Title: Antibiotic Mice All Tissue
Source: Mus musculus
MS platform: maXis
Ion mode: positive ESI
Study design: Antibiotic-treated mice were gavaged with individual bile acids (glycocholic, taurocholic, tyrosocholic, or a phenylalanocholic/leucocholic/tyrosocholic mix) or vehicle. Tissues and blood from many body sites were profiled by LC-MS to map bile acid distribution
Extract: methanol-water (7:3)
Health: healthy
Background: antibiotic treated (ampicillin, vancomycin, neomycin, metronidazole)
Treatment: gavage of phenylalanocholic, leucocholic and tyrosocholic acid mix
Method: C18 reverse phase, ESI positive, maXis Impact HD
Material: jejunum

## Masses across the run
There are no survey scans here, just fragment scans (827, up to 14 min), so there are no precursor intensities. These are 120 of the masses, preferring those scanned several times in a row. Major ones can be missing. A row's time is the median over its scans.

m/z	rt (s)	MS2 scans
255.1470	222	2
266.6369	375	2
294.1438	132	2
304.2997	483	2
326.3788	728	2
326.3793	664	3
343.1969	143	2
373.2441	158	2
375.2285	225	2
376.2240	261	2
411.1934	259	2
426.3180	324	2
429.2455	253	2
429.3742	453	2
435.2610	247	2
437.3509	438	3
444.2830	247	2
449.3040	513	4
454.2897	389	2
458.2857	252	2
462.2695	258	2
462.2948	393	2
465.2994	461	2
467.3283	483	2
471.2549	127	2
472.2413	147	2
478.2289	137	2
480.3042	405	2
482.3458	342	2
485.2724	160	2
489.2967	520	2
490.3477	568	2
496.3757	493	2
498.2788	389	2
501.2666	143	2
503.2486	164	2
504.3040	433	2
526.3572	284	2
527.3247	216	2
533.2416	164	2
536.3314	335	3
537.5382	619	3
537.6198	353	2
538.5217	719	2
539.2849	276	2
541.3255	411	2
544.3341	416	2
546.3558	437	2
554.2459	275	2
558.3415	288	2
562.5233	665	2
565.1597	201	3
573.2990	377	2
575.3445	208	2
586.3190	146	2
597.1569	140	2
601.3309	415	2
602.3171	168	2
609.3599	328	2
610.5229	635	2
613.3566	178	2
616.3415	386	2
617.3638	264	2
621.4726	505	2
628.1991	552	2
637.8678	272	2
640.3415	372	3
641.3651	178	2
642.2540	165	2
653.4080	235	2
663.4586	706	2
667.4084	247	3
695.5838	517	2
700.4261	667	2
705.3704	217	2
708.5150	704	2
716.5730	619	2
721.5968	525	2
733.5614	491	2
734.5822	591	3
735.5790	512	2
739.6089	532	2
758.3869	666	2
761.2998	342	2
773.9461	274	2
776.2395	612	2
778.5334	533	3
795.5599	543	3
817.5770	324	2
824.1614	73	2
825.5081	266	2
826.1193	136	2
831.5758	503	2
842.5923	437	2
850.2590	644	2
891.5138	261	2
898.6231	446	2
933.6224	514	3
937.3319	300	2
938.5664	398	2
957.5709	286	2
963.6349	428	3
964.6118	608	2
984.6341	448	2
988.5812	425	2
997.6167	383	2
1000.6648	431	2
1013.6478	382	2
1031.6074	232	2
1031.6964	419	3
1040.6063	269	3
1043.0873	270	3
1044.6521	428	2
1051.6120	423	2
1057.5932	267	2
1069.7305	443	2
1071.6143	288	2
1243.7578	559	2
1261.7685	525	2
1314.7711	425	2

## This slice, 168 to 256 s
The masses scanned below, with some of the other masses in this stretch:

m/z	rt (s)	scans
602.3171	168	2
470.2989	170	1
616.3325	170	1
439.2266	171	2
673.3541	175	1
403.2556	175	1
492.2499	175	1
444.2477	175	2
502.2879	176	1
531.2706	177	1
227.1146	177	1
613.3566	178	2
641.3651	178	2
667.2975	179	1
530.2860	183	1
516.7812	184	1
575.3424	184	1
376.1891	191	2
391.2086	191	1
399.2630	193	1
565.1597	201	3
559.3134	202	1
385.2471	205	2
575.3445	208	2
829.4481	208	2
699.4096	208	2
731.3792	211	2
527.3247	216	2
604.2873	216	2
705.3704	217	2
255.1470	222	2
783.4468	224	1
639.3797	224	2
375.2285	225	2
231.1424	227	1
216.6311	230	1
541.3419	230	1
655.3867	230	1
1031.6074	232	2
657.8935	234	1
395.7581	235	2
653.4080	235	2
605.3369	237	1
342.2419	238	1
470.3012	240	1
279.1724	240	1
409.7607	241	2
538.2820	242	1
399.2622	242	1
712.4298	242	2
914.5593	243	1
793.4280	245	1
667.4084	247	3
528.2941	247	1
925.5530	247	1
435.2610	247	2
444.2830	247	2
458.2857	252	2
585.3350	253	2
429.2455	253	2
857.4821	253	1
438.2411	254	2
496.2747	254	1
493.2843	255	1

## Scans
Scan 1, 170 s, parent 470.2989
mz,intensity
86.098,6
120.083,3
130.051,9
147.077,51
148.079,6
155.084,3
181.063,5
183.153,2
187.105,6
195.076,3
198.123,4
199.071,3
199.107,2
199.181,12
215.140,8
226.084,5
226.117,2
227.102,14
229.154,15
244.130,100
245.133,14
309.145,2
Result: Composition C22H40N5O6+; not identified further. Estimated probability 0.96. Class: Polypeptides.
Peak formulas, by exact mass:
86.098 C5H12N+
130.051 C5H8NO3+
147.077 C5H11N2O3+
199.181 C11H23N2O+
227.102 C10H15N2O4+
229.154 C11H21N2O3+
244.130 C10H18N3O4+

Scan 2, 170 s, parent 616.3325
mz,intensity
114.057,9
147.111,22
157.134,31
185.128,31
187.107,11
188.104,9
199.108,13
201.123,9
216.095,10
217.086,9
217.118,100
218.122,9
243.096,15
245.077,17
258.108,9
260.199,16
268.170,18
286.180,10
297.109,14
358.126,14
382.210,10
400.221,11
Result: Ion formula probably C26H46N7O10+. Estimated probability 0.72.
Peak formulas, by exact mass:
114.057 C5H8NO2+
157.134 C8H17N2O+
185.128 C9H17N2O2+
187.107 C8H15N2O3+
188.104 C7H14N3O3+
199.108 C9H15N2O3+
201.123 C9H17N2O3+
217.086 C13H13O3+
358.126 C14H20N3O8+
Candidates for C26H45N7O10 [M+H]+, with the chance of each:
CC(C)CC(NC(=O)C(C)N)C(=O)NC(C(=O)NC(CC(N)=O)C(=O)N1CCCC1C(=O)NC(C(=O)O)C(C)O)C(C)O (in silico): 0.11
other: 0.89

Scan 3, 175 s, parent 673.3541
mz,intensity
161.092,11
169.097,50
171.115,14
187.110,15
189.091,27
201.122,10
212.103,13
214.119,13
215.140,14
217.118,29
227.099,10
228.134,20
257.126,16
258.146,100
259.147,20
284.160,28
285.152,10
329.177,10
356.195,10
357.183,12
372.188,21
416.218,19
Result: Ion C28H49N8O11+, likely [M+H]+ of C28H48N8O11; structure open. A better scan would help confirm this. Estimated probability 0.77.
Peak formulas, by exact mass:
161.092 C6H13N2O3+
169.097 C8H13N2O2+
171.115 C13H15+
189.091 C12H13O2+
212.103 C9H14N3O3+
214.119 C9H16N3O3+
215.140 C10H19N2O3+
228.134 C10H18N3O3+

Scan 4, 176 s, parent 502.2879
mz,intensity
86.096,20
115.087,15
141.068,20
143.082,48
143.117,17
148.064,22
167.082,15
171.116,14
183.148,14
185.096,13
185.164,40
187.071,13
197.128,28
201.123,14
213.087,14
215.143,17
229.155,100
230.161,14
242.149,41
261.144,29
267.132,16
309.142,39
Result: Ion formula probably C22H40N5O8+. This spectrum alone may not be enough to confirm it. Estimated probability 0.53.
Peak formulas, by exact mass:
86.096 C5H12N+
115.087 C5H11N2O+
143.082 C6H11N2O2+
143.117 C7H15N2O+
167.082 C8H11N2O2+
171.116 C13H15+
183.148 C10H19N2O+
185.096 C13H13O+
185.164 C10H21N2O+
187.071 C7H11N2O4+
197.128 C10H17N2O2+
201.123 C9H17N2O3+
213.087 C9H13N2O4+
215.143 C15H19O+
229.155 C11H21N2O3+
261.144 C11H21N2O5+

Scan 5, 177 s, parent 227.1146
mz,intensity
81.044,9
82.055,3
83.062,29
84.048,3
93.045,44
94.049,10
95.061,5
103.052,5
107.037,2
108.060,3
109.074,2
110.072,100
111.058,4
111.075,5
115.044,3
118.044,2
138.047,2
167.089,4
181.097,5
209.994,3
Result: Ion C9H15N4O3+, likely [M+H]+ of C9H14N4O3; structure open. Estimated probability 0.95.
Peak formulas, by exact mass:
81.044 C4H5N2+
93.045 C5H5N2+
95.061 C5H7N2+
110.072 C5H8N3+
Candidates for C9H14N4O3 [M+H]+, with the chance of each:
CC(NC(=O)C(N)Cc1cnc[nH]1)C(=O)O: 0.40
Alanylhistidine, CC(N)C(=O)NC(Cc1cnc[nH]1)C(=O)O: 0.03
other: 0.57

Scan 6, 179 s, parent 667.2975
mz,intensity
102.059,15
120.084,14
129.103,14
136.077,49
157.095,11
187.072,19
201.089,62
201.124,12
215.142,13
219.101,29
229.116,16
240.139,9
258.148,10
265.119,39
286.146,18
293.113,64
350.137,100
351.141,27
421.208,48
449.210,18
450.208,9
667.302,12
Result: Ion C29H43N6O12+, likely [M+H]+ of C29H42N6O12; structure open. Estimated probability 0.86.
Peak formulas, by exact mass:
129.103 C6H13N2O+
136.077 C8H10NO+
201.124 C9H17N2O3+
240.139 C16H18NO+
286.146 C17H20NO3+
Candidates for C29H42N6O12 [M+H]+, with the chance of each:
CC(NC(=O)C(CCC(=O)O)NC(=O)C(NC(=O)CNC(=O)C(CCC(=O)O)NC(=O)C(N)Cc1ccc(O)cc1)C(C)C)C(=O)O (in silico): 0.18
other: 0.82

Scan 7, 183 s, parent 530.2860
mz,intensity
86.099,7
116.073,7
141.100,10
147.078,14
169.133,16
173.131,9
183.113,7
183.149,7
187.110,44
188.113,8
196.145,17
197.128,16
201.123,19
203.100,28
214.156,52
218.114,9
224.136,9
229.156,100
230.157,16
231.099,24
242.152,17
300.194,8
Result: Ion C23H40N5O9+, likely [M+H]+ of C23H39N5O9; structure open. Estimated probability 0.81. Class: Polypeptides. A better scan would help confirm this.
Peak formulas, by exact mass:
147.078 C5H11N2O3+
169.133 C9H17N2O+
173.131 C13H17+
183.113 C9H15N2O2+
183.149 C10H19N2O+
196.145 C10H18N3O+
197.128 C10H17N2O2+
201.123 C9H17N2O3+
214.156 C10H20N3O2+
218.114 C8H16N3O4+
224.136 C6H18N5O4+
229.156 C11H21N2O3+
231.099 C9H15N2O5+

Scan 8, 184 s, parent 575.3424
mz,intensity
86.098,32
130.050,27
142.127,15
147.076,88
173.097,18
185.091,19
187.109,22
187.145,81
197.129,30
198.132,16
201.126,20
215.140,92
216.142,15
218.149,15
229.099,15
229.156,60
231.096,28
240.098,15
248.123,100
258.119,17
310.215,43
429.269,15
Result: Ion formula probably C25H47N6O9+. A better scan would help confirm this. Estimated probability 0.69.
Peak formulas, by exact mass:
86.098 C5H12N+
130.050 C5H8NO3+
147.076 C5H11N2O3+
173.097 C12H13O+
185.091 C8H13N2O3+
187.109 C8H15N2O3+
187.145 C9H19N2O2+
197.129 C10H17N2O2+
215.140 C10H19N2O3+
218.149 C9H20N3O3+
229.156 C11H21N2O3+
240.098 C10H14N3O4+
248.123 C9H18N3O5+

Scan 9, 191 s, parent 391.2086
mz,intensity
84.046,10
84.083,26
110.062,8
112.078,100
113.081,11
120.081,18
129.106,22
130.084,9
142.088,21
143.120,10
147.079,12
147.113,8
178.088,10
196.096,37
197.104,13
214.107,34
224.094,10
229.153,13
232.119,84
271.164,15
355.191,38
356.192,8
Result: Ion C17H31N2O8+, likely [M+H]+ of C17H30N2O8; structure open. Estimated probability 0.85. Class: Carboxylic acids and derivatives. A better scan would help confirm this.
Peak formulas, by exact mass:
84.046 C4H6NO+
112.078 C6H10NO+
120.081 C8H10N+
130.084 C6H12NO2+
143.120 C7H15N2O+
147.079 C10H11O+
147.113 C6H15N2O2+
178.088 C10H12NO2+
196.096 C10H14NO3+
214.107 C10H16NO4+
229.153 C11H21N2O3+
232.119 C10H18NO5+
271.164 C13H23N2O4+

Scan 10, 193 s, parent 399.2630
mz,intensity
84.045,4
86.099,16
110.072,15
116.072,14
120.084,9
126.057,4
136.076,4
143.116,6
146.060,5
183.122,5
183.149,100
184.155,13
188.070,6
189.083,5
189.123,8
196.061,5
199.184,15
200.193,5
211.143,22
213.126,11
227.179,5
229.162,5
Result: Ion C19H35N4O5+, likely [M+H]+ of C19H34N4O5; structure open. Estimated probability 0.85. Class: Polypeptides.
Peak formulas, by exact mass:
84.045 C4H6NO+
110.072 C5H8N3+
116.072 C5H10NO2+
136.076 C8H10NO+
143.116 C7H15N2O+
146.060 C9H8NO+
183.122 C8H15N4O+
183.149 C10H19N2O+
188.070 C11H10NO2+
189.123 C8H17N2O3+
196.061 C9H10NO4+
211.143 C11H19N2O2+
213.126 C15H17O+
227.179 C17H23+

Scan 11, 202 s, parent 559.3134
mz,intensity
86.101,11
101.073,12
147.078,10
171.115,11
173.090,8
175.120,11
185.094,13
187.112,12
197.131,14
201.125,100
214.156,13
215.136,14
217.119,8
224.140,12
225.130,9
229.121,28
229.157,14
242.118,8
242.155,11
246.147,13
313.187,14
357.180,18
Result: Ion C24H43N6O9+, likely [M+H]+ of C24H42N6O9; structure open. A better scan would help confirm this. Estimated probability 0.76.
Peak formulas, by exact mass:
147.078 C5H11N2O3+
175.120 C6H15N4O2+
185.094 C8H13N2O3+
187.112 C13H15O+
224.140 C11H18N3O2+
242.118 C15H16NO2+
242.155 C16H20NO+
357.180 C15H25N4O6+
Candidates for C24H42N6O9 [M+H]+, with the chance of each:
CC(C)CC(NC(=O)C(N)CC(N)=O)C(=O)NC(CC(=O)O)C(=O)NC(C(=O)NC(C(=O)O)C(C)C)C(C)C (in silico): 0.10
other: 0.90

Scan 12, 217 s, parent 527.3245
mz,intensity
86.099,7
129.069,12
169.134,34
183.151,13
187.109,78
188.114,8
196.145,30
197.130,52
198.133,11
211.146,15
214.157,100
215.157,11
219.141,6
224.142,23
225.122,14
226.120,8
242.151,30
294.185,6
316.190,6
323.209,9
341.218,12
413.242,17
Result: Ion formula probably C24H43N6O7+. A better scan would help confirm this. Estimated probability 0.54.
Peak formulas, by exact mass:
129.069 C10H9+
169.134 C9H17N2O+
183.151 C10H19N2O+
187.109 C8H15N2O3+
196.145 C10H18N3O+
197.130 C10H17N2O2+
226.120 C10H16N3O3+
242.151 C11H20N3O3+

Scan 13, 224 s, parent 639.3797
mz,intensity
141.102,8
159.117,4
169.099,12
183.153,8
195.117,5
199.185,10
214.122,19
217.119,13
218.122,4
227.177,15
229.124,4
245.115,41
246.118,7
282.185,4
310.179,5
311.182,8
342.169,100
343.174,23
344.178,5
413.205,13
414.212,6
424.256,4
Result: Ion C30H51N6O9+, likely [M+H]+ of C30H50N6O9; structure open. Estimated probability 0.92. Class: Polypeptides.
Peak formulas, by exact mass:
141.102 C7H13N2O+
159.117 C12H15+
169.099 C8H13N2O2+
195.117 C15H15+
214.122 C14H16NO+
413.205 C18H29N4O7+
414.212 C20H32NO8+

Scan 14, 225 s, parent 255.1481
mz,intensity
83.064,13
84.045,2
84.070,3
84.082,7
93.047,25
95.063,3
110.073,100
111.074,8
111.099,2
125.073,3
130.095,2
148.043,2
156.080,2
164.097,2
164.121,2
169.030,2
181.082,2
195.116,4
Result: [M+H]+ of C11H18N4O3; probably histidyl-dl-valine, CC(C)C(NC(=O)C(N)Cc1cnc[nH]1)C(=O)O or a near isomer. Estimated probability 0.74. Class: Carboxylic acids and derivatives.
Peak formulas, by exact mass:
84.082 C5H10N+
93.047 C5H5N2+
Candidates for C11H18N4O3 [M+H]+, with the chance of each:
histidyl-dl-valine, CC(C)C(NC(=O)C(N)Cc1cnc[nH]1)C(=O)O: 0.26
valylhistidine, CC(C)C(N)C(=O)NC(Cc1cnc[nH]1)C(=O)O: 0.04
other: 0.70

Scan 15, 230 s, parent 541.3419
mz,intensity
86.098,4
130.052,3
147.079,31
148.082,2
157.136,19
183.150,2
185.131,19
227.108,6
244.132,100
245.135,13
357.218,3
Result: Composition C25H45N6O7+; not identified further. Estimated probability 1.00. Class: Polypeptides.
Peak formulas, by exact mass:
185.131 C14H17+

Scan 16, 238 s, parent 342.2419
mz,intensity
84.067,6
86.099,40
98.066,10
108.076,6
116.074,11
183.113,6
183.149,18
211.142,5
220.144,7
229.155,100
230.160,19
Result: diprotin A, CCC(C)C(N)C(=O)N1CCCC1C(=O)NC(C(=O)O)C(C)CC or a close isomer (C17H31N3O4, [M+H]+). Estimated probability 0.95.
Peak formulas, by exact mass:
183.113 C9H15N2O2+
183.149 C10H19N2O+
211.142 C11H19N2O2+
229.155 C11H21N2O3+
Candidates for C17H31N3O4 [M+H]+, with the chance of each:
diprotin A, CCC(C)C(N)C(=O)N1CCCC1C(=O)NC(C(=O)O)C(C)CC: 0.19
Leu-Pro-Ile, CCC(C)C(NC(=O)C1CCCN1C(=O)C(N)CC(C)C)C(=O)O: 0.07
Ile-Pro-Leu, CCC(C)C(N)C(=O)N1CCCC1C(=O)NC(CC(C)C)C(=O)O: 0.06
Leu-Pro-Leu, CC(C)CC(N)C(=O)N1CCCC1C(=O)NC(CC(C)C)C(=O)O: 0.05
other: 0.63

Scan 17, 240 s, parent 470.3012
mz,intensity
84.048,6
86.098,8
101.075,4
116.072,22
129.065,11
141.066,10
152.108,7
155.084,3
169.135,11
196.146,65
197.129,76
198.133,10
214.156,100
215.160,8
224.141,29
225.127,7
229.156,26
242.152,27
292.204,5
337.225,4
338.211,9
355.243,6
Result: Ion formula probably C22H40N5O6+. Estimated probability 0.69.
Peak formulas, by exact mass:
86.098 C5H12N+
116.072 C5H10NO2+
129.065 C5H9N2O2+
141.066 C6H9N2O2+
152.108 C9H14NO+
169.135 C9H17N2O+
197.129 C10H17N2O2+
214.156 C10H20N3O2+
224.141 C11H18N3O2+
225.127 C16H17O+
Candidates for C22H39N5O6 [M+H]+, with the chance of each:
Gln-Leu-Leu-Pro, CC(C)CC(NC(=O)C(N)CCC(N)=O)C(=O)NC(CC(C)C)C(=O)N1CCCC1C(=O)O: 0.17
other: 0.83

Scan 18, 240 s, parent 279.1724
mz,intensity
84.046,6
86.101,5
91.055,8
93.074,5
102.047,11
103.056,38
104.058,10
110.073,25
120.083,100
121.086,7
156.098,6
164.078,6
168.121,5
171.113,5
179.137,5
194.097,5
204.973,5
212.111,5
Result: Composition C15H23N2O3+; not identified further. Much of the strong signal is not assigned to this ion.

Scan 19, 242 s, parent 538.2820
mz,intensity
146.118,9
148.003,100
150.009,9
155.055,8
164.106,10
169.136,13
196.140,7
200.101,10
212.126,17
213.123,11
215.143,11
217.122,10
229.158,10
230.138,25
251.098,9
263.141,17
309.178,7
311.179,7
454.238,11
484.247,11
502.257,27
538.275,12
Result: Ion C26H45NNaO7S+, likely [M+Na]+ of C26H45NO7S; structure open. Estimated probability 0.85. Class: Steroids and steroid derivatives. A better scan would help confirm this.
Peak formulas, by exact mass:
146.118 C7H16NO2+
155.055 C4H11O6+
213.123 C13H18NaO+
215.143 C15H19O+
217.122 C14H17O2+
311.179 C19H28NaS+
538.275 C26H45NNaO7S+ precursor
Candidates for C26H45NO7S [M+Na]+, with the chance of each:
taurohyocholic acid, CC(CCC(=O)NCCS(=O)(=O)O)C1CCC2C3C(O)C(O)C4CC(O)CCC4(C)C3CCC12C: 0.06
CC(CCC(=O)NCCS(=O)(=O)O)C1CCC2C3(O)CCC4CC(O)CCC4(C)C3CC(O)C12C: 0.05
CC(CCC(=O)NCCS(=O)(=O)O)C1CCC2C3CC(O)C4CC(O)CCC4(C)C3CC(O)C12C: 0.04
Taurocholic acid, CC(CCC(=O)NCCS(=O)(=O)O)C1CCC2C3C(O)CC4CC(O)CCC4(C)C3CC(O)C12C: 0.03
other: 0.82

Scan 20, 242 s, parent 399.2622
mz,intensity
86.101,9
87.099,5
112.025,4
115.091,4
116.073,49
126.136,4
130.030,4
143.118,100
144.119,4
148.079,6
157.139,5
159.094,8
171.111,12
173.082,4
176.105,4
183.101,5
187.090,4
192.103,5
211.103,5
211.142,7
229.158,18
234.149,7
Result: Ion C19H35N4O5+, likely [M+H]+ of C19H34N4O5; structure open. Estimated probability 0.94.
Peak formulas, by exact mass:
143.118 C7H15N2O+
171.111 C8H15N2O2+
183.101 C10H15O3+
192.103 C11H14NO2+
211.103 C5H15N4O5+
229.158 C16H21O+
234.149 C14H20NO2+

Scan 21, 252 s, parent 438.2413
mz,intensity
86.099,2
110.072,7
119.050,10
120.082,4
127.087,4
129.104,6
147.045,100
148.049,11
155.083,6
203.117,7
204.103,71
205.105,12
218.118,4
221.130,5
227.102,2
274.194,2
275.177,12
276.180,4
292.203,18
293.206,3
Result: Tentatively Dicoumaroyl Spermidine, O=C(C=Cc1ccc(O)cc1)NCCCCNCCCNC(=O)C=Cc1ccc(O)cc1 (C25H31N3O4, [M+H]+). Estimated probability 0.50.
Peak formulas, by exact mass:
110.072 C5H8N3+
119.050 C8H7O+
120.082 C8H10N+
127.087 C6H11N2O+
129.104 C6H13N2O+
147.045 C9H7O2+
155.083 C7H11N2O2+
203.117 C12H15N2O+
204.103 C12H14NO2+
218.118 C13H16NO2+
Candidates for C25H31N3O4 [M+H]+, with the chance of each:
Dicoumaroyl Spermidine, O=C(C=Cc1ccc(O)cc1)NCCCCNCCCNC(=O)C=Cc1ccc(O)cc1: 0.50
O=C1CC(c2ccc(O)cc2)NCCCN(C(=O)C=Cc2ccc(O)cc2)CCCCN1: 0.09
O=C1CC(c2ccc(O)cc2)NCCCCN(C(=O)C=Cc2ccc(O)cc2)CCCN1 (in silico): 0.03
other: 0.38

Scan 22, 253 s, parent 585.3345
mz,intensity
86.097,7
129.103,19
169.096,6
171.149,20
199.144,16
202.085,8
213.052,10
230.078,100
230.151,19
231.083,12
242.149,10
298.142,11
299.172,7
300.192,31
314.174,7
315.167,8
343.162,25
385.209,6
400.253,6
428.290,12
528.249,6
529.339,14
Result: Ion formula probably C25H45N8O8+. This spectrum alone may not be enough to confirm it. Estimated probability 0.50.
Peak formulas, by exact mass:
86.097 C5H12N+
129.103 C6H13N2O+
171.149 C9H19N2O+
199.144 C10H19N2O2+
242.149 C11H20N3O3+
343.162 C14H23N4O6+
529.339 C24H45N6O7+ loss of CN2O

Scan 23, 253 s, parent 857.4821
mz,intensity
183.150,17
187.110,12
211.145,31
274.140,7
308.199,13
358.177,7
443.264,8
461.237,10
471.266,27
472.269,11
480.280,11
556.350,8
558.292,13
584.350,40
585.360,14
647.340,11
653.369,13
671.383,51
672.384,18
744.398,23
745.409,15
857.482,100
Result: Ion formula probably C42H65N8O11+. Estimated probability 0.69.
Peak formulas, by exact mass:
183.150 C10H19N2O+
211.145 C11H19N2O2+
857.482 C42H65N8O11+ precursor

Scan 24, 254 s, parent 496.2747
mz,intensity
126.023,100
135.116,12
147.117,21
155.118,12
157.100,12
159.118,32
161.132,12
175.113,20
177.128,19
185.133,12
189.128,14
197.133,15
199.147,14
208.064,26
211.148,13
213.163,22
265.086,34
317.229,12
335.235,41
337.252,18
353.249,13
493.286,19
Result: Ion C26H42NO6S+, likely [M+H]+ of C26H41NO6S; structure open. Estimated probability 0.77. Class: Steroids and steroid derivatives.
Peak formulas, by exact mass:
126.023 C2H8NO3S+
135.116 C10H15+
147.117 C11H15+
157.100 C12H13+
159.118 C12H15+
161.132 C12H17+
175.113 C12H15O+
177.128 C12H17O+
185.133 C14H17+
189.128 C13H17O+
197.133 C15H17+
199.147 C15H19+
208.064 C7H14NO4S+
211.148 C16H19+
213.163 C16H21+
335.235 C24H31O+

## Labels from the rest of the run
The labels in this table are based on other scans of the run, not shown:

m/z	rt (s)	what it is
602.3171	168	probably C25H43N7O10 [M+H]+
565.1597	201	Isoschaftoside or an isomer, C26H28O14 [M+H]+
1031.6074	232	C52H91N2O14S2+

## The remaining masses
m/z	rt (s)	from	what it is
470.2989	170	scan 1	C22H40N5O6+
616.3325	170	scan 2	tentatively C26H46N7O10+
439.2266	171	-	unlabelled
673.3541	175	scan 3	probably C28H48N8O11 [M+H]+
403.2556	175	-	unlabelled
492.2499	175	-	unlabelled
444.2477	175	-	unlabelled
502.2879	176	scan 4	tentatively C22H40N5O8+
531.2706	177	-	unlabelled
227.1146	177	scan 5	probably C9H14N4O3 [M+H]+
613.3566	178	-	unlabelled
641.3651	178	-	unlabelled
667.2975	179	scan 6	probably C29H42N6O12 [M+H]+
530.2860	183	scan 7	probably C23H39N5O9 [M+H]+
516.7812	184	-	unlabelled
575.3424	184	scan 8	tentatively C25H47N6O9+
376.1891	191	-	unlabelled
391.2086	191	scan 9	probably C17H30N2O8 [M+H]+
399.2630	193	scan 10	probably C19H34N4O5 [M+H]+
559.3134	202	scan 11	probably C24H42N6O9 [M+H]+
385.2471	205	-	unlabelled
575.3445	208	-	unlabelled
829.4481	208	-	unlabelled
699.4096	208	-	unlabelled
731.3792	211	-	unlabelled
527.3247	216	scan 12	tentatively C24H43N6O7+
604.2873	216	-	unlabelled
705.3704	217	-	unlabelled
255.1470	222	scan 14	likely histidyl-dl-valine or an isomer, C11H18N4O3 [M+H]+
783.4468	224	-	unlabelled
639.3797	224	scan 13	probably C30H50N6O9 [M+H]+
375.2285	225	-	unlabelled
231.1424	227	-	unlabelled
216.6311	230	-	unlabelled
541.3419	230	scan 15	C25H45N6O7+
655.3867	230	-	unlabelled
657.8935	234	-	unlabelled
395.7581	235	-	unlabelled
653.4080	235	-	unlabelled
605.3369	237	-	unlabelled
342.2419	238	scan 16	diprotin A or an isomer, C17H31N3O4 [M+H]+
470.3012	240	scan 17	tentatively C22H40N5O6+
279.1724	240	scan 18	probably C15H23N2O3+ (the spectrum may be mixed)
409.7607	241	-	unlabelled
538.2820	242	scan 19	probably C26H45NO7S [M+Na]+
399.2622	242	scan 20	probably C19H34N4O5 [M+H]+
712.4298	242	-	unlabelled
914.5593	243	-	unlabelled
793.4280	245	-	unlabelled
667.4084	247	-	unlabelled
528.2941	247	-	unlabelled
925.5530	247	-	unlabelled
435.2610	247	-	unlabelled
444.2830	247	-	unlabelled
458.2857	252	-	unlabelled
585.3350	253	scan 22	tentatively C25H45N8O8+
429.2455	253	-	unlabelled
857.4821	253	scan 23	tentatively C42H65N8O11+
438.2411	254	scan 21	tentatively Dicoumaroyl Spermidine, C25H31N3O4 [M+H]+
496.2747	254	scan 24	probably C26H41NO6S [M+H]+
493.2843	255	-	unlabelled